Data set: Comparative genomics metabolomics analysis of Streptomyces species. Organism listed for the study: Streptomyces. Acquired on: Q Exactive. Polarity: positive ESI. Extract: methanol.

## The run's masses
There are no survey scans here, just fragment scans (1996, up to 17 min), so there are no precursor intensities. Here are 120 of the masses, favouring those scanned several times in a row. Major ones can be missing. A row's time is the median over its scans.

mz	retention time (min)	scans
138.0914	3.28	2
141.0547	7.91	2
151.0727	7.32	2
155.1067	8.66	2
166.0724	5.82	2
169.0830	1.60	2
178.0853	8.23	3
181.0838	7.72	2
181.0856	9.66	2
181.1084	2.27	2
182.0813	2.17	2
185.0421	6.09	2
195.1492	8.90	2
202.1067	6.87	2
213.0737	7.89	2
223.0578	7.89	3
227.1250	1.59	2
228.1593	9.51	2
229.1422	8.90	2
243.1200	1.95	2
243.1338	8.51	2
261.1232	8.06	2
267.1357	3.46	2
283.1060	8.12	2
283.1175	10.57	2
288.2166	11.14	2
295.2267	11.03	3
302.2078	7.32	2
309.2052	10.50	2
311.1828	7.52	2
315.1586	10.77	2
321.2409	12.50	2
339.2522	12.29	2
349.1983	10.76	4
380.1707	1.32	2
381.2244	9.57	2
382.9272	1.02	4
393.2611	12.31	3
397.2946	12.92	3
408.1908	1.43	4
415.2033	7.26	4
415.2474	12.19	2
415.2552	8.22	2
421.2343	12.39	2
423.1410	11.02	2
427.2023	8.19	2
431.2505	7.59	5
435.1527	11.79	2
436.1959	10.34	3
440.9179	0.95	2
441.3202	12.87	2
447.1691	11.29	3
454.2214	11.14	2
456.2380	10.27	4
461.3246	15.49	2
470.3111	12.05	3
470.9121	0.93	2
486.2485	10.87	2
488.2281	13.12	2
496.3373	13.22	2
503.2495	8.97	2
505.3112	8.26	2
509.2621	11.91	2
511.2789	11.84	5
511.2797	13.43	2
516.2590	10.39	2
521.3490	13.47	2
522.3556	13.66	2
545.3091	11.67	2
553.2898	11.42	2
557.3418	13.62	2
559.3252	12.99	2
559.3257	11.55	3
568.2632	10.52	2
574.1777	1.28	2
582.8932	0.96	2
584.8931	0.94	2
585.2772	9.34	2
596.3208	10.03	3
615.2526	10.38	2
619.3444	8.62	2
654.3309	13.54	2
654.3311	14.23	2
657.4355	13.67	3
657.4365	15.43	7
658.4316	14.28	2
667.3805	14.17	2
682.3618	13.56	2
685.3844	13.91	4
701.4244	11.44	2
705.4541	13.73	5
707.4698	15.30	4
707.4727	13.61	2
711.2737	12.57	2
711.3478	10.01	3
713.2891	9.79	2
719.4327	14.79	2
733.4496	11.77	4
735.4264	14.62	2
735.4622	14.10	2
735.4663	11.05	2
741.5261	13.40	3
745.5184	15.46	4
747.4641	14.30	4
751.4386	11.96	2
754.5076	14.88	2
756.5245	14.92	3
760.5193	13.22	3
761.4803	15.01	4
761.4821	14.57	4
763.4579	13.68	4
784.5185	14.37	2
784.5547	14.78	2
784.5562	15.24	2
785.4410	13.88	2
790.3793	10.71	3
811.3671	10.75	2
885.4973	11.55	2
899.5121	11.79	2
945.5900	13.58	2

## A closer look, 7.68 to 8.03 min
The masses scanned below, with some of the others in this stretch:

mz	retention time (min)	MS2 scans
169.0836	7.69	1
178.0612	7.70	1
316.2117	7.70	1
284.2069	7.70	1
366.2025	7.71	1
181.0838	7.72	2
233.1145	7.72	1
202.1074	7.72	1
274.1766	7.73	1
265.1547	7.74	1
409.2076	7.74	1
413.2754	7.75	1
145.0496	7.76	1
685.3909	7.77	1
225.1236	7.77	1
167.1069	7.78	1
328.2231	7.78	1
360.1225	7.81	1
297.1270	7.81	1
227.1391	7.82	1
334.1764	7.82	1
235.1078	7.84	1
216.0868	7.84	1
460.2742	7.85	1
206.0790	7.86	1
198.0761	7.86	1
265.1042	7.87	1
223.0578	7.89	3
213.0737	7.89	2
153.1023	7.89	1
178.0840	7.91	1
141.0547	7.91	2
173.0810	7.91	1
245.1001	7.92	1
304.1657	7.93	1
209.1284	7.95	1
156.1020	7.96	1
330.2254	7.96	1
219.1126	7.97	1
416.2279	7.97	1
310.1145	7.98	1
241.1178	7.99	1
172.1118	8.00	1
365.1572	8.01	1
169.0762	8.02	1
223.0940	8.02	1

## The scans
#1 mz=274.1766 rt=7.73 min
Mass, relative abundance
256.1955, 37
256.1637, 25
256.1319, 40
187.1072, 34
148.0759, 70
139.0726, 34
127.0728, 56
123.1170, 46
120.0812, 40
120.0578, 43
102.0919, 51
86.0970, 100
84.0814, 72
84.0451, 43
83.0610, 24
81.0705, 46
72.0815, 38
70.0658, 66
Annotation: Candidate ion formulas, none certain: C12H24N3O4+ 0.67. Top candidate: [M+H]+ of C12H23N3O4. If C12H24N3O4+: peaks explained: 148.0759 C9H10NO+, 123.1170 C9H15+, 102.0919 C5H12NO+, 86.0970 C5H12N+, 84.0814 C5H10N+, 70.0658 C4H8N+. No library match.

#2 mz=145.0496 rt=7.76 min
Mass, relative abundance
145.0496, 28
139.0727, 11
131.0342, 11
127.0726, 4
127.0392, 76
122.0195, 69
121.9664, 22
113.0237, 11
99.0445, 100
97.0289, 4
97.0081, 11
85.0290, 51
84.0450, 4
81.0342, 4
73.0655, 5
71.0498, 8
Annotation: Composition C6H9O4+; not identified further.

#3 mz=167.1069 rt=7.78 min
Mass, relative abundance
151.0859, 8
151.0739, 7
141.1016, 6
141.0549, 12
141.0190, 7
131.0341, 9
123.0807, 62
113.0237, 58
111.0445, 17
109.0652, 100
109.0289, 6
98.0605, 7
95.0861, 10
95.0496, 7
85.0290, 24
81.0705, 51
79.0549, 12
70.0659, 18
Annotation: Precursor loses C4H8 to 111.0445. By mass alone: 123.0807 C8H11O+, 111.0445 C6H7O2+, 109.0652 C7H9O+, 85.0290 C4H5O2+, 81.0705 C6H9+. No formula scored well. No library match.

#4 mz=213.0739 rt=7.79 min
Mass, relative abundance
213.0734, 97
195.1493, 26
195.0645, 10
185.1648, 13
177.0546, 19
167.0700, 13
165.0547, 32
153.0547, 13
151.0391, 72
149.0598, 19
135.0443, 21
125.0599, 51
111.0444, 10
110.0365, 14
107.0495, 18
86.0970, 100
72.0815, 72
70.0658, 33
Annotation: Precursor loses H2O to 195.0645. By mass alone: 153.0547 C8H9O3+. No formula scored well. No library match.

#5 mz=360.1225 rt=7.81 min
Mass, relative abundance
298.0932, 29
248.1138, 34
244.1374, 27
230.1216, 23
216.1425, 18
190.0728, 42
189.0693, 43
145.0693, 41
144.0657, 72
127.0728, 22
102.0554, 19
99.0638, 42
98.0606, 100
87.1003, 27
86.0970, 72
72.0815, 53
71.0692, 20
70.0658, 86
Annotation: Assigned product ions: 144.0657 C6H10NO3+, 98.0606 C5H8NO+, 86.0970 C5H12N+, 70.0658 C4H8N+. [M+H]+ of C14H21N3O6S; a weak lead is Isopenicillin N, CC1(C)SC2C(NC(=O)CCCC(N)C(=O)O)C(=O)N2C1C(=O)O or something close to it.
Chance of each structure for C14H21N3O6S [M+H]+: Isopenicillin N, CC1(C)SC2C(NC(=O)CCCC(N)C(=O)O)C(=O)N2C1C(=O)O, p=0.42; not listed, p=0.58

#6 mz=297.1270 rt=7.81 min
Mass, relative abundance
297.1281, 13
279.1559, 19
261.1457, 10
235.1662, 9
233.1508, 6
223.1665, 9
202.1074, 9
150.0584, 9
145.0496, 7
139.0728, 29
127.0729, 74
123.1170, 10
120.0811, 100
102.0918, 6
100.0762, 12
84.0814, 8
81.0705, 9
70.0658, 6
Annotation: Ion C14H21N2O3S+, likely [M+H]+ of C14H20N2O3S; structure open.

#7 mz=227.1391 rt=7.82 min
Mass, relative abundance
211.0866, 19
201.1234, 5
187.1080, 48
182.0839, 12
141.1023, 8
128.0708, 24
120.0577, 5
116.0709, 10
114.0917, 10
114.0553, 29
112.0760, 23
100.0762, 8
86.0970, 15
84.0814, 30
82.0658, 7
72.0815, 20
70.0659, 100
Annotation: Assigned product ions: 187.1080 C8H15N2O3+, 84.0814 C5H10N+, 70.0659 C4H8N+. Ion C11H19N2O3+, likely [M+H]+ of C11H18N2O3; structure open. Likely class: Carboxylic acids and derivatives.

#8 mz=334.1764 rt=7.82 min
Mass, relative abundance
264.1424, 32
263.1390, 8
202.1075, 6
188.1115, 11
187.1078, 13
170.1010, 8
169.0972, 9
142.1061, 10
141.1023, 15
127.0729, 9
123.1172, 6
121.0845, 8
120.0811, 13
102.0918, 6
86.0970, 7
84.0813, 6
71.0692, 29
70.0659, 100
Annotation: Ion C17H24N3O4+, likely [M+H]+ of C17H23N3O4; structure open. A better scan would help confirm this.
Chance of each structure for C17H23N3O4 [M+H]+: Ala-Pro-Phe, CC(N)C(=O)N1CCCC1C(=O)NC(Cc1ccccc1)C(=O)O, p=0.10; not listed, p=0.90

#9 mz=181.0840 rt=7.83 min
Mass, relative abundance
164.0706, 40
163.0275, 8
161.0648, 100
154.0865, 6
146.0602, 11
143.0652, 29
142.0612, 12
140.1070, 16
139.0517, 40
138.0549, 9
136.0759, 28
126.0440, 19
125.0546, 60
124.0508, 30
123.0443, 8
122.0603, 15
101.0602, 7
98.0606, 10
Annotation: Tentative composition C8H14NaO3+. This spectrum alone may not be enough to confirm it. Much of the strong signal is not assigned to this ion.

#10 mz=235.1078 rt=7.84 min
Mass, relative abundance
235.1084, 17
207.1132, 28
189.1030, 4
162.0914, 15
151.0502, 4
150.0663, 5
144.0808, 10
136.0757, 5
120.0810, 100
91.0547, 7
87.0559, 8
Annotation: Precursor loses CO to 207.1132. [M+H]+ of C12H14N2O3; a weak lead is CYCLO(-PHE-SER), O=C1NC(Cc2ccccc2)C(=O)NC1CO or something close to it. Likely class: Carboxylic acids and derivatives.

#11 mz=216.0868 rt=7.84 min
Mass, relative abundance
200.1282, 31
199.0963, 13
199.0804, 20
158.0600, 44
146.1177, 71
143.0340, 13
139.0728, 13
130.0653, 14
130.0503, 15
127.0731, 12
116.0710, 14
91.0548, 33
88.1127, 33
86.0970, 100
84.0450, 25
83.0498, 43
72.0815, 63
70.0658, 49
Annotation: Precursor loses C5H8O4 to 84.0450. Ion C9H14NO5+, likely [M+H]+ of C9H13NO5; structure open.

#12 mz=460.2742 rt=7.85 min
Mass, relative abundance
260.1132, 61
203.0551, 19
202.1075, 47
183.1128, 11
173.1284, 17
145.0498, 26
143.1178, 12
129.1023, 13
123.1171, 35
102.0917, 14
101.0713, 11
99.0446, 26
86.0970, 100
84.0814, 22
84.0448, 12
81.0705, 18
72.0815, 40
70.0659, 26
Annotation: By mass alone: 145.0498 C6H9O4+, 123.1171 C9H15+, 99.0446 C5H7O2+, 86.0970 C5H12N+, 72.0815 C4H10N+. No formula scored well. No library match.

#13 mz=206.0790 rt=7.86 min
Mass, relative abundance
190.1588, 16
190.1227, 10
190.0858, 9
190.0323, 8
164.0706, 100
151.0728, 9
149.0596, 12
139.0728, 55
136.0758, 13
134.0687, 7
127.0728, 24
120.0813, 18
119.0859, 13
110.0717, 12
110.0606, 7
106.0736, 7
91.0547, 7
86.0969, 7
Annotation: Assigned ions: 164.0706 C9H10NO2+, 139.0728 C6H12NaO2+, 120.0813 C8H10N+. Tentative composition C9H13NNaO3+.

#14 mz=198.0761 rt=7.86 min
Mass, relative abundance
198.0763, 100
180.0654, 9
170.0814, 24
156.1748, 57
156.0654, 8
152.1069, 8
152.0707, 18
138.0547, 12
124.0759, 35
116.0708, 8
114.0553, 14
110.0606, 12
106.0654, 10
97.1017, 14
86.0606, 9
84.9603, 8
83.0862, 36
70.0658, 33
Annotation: Precursor loses CO to 170.0814, CH2O2 to 152.0707, C2H4O2 to 138.0547, C2H2O3 to 124.0759. Tentative composition C9H12NO4+.

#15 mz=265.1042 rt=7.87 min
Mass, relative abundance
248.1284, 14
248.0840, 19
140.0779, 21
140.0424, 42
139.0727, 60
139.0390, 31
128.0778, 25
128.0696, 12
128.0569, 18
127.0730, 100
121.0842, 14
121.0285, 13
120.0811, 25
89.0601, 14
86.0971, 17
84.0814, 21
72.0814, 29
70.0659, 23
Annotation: By mass alone: 139.0390 C7H7O3+, 89.0601 C4H9O2+, 72.0814 C4H10N+. No formula scored well. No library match.

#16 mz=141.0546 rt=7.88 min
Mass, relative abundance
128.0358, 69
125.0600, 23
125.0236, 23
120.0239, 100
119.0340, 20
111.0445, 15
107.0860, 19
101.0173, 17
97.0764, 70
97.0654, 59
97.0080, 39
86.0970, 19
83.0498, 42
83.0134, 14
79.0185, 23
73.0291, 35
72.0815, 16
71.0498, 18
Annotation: Precursor loses CH2O to 111.0445, CO2 to 97.0654. By mass alone: 125.0236 C6H5O3+, 97.0654 C6H9O+, 83.0498 C5H7O+, 79.0185 C5H3O+, 73.0291 C3H5O2+. No formula scored well. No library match.

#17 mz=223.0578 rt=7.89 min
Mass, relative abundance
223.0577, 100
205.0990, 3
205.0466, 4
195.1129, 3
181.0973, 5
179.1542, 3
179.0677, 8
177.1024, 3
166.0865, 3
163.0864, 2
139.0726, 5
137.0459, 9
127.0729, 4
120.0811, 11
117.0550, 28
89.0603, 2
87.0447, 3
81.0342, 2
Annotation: Precursor loses H2O to 205.0466, CO2 to 179.0677. By mass alone: 137.0459 C5H5N4O+, 117.0550 C5H9O3+, 89.0603 C4H9O2+, 87.0447 C4H7O2+, 81.0342 C5H5O+. No formula scored well. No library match.

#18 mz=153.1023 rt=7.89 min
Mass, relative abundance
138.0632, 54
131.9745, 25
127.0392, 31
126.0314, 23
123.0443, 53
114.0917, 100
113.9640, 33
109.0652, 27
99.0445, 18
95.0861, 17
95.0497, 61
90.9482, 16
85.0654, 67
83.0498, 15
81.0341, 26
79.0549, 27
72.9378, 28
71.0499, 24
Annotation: Fragment formulas: 114.0917 C6H12NO+, 109.0652 C7H9O+, 95.0497 C6H7O+, 85.0654 C5H9O+, 81.0341 C5H5O+, 79.0549 C6H7+. Ion C8H13N2O+, likely [M+H]+ of C8H12N2O; structure open.

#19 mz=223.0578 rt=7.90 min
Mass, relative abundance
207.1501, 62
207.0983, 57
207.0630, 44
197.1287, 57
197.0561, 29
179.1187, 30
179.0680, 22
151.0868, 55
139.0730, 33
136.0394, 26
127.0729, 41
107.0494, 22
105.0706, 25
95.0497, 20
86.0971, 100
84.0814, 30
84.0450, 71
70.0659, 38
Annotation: Precursor loses CO2 to 179.0680. By mass alone: 107.0494 C7H7O+, 95.0497 C6H7O+, 84.0450 C4H6NO+. No formula scored well. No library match.

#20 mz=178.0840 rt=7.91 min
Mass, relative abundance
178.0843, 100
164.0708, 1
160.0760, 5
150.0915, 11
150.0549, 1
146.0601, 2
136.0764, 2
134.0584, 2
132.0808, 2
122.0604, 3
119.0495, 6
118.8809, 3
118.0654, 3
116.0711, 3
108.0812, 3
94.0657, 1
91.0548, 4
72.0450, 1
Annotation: By mass alone: 136.0764 C8H10NO+, 122.0604 C7H8NO+, 116.0711 C5H10NO2+, 108.0812 C7H10N+, 94.0657 C6H8N+. No formula scored well. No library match.

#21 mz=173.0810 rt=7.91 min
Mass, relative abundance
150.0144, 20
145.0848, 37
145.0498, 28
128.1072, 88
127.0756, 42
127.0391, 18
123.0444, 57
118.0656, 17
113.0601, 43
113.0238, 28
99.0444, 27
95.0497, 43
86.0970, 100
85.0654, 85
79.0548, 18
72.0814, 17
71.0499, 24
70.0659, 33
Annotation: Precursor loses C2H4 to 145.0498, CH2O2 to 127.0756, C2H6O to 127.0391, C2H4O2 to 113.0601. By mass alone: 127.0756 C7H11O2+, 113.0601 C6H9O2+, 113.0238 C5H5O3+, 95.0497 C6H7O+, 85.0654 C5H9O+. No formula scored well. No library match.

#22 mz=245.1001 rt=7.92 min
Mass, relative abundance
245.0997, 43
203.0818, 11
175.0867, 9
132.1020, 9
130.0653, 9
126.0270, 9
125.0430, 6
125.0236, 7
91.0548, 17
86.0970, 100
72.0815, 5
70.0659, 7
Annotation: By mass alone: 91.0548 C7H7+, 86.0970 C5H12N+, 72.0815 C4H10N+. No formula scored well. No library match.

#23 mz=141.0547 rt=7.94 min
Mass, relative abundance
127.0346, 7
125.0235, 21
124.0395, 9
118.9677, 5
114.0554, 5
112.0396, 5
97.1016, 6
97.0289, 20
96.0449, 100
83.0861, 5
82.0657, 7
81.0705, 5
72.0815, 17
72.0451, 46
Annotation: Ion C7H9O3+, likely [M+H]+ of C7H8O3; structure open. Much of the strong signal is not assigned to this ion.

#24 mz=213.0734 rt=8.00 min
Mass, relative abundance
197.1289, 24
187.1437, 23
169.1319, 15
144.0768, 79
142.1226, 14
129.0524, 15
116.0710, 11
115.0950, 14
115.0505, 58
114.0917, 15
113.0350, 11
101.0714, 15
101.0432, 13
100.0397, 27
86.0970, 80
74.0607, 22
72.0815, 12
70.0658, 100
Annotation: By mass alone: 144.0768 C5H10N3O2+, 101.0714 C4H9N2O+, 70.0658 C4H8N+. No formula scored well. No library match.

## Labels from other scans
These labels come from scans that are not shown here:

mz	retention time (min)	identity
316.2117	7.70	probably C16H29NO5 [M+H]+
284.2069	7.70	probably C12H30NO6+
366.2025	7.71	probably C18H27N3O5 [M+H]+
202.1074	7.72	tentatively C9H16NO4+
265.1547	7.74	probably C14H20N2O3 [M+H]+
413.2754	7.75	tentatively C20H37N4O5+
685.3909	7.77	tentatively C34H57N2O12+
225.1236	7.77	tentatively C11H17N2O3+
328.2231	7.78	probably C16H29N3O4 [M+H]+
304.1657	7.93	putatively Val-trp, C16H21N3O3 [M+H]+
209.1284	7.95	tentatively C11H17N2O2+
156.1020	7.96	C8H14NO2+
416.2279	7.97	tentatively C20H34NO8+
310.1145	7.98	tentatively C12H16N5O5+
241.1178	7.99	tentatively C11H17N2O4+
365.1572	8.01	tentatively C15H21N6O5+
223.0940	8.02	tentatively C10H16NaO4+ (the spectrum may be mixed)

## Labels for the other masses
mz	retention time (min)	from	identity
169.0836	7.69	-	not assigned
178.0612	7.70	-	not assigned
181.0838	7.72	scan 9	tentatively C8H14NaO3+ (the spectrum may be mixed)
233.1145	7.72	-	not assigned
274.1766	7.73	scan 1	not assigned
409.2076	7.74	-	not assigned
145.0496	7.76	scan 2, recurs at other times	C6H9O4+ (perhaps background, or a peak's tail)
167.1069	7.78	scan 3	not assigned
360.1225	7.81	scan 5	tentatively Isopenicillin N or an isomer, C14H21N3O6S [M+H]+
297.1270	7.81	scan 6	probably C14H20N2O3S [M+H]+
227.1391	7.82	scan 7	probably C11H18N2O3 [M+H]+
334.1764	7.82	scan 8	probably C17H23N3O4 [M+H]+
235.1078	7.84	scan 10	tentatively CYCLO(-PHE-SER) or an isomer, C12H14N2O3 [M+H]+
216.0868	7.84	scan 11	probably C9H13NO5 [M+H]+
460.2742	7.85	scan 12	not assigned
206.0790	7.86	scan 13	tentatively C9H13NNaO3+
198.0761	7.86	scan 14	tentatively C9H12NO4+
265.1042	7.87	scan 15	not assigned
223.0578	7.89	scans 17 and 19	not assigned
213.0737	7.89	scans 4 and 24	not assigned
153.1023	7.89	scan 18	probably C8H12N2O [M+H]+
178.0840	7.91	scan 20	not assigned
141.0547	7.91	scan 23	probably C7H8O3 [M+H]+ (the spectrum may be mixed)
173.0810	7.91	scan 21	not assigned
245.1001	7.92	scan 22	not assigned
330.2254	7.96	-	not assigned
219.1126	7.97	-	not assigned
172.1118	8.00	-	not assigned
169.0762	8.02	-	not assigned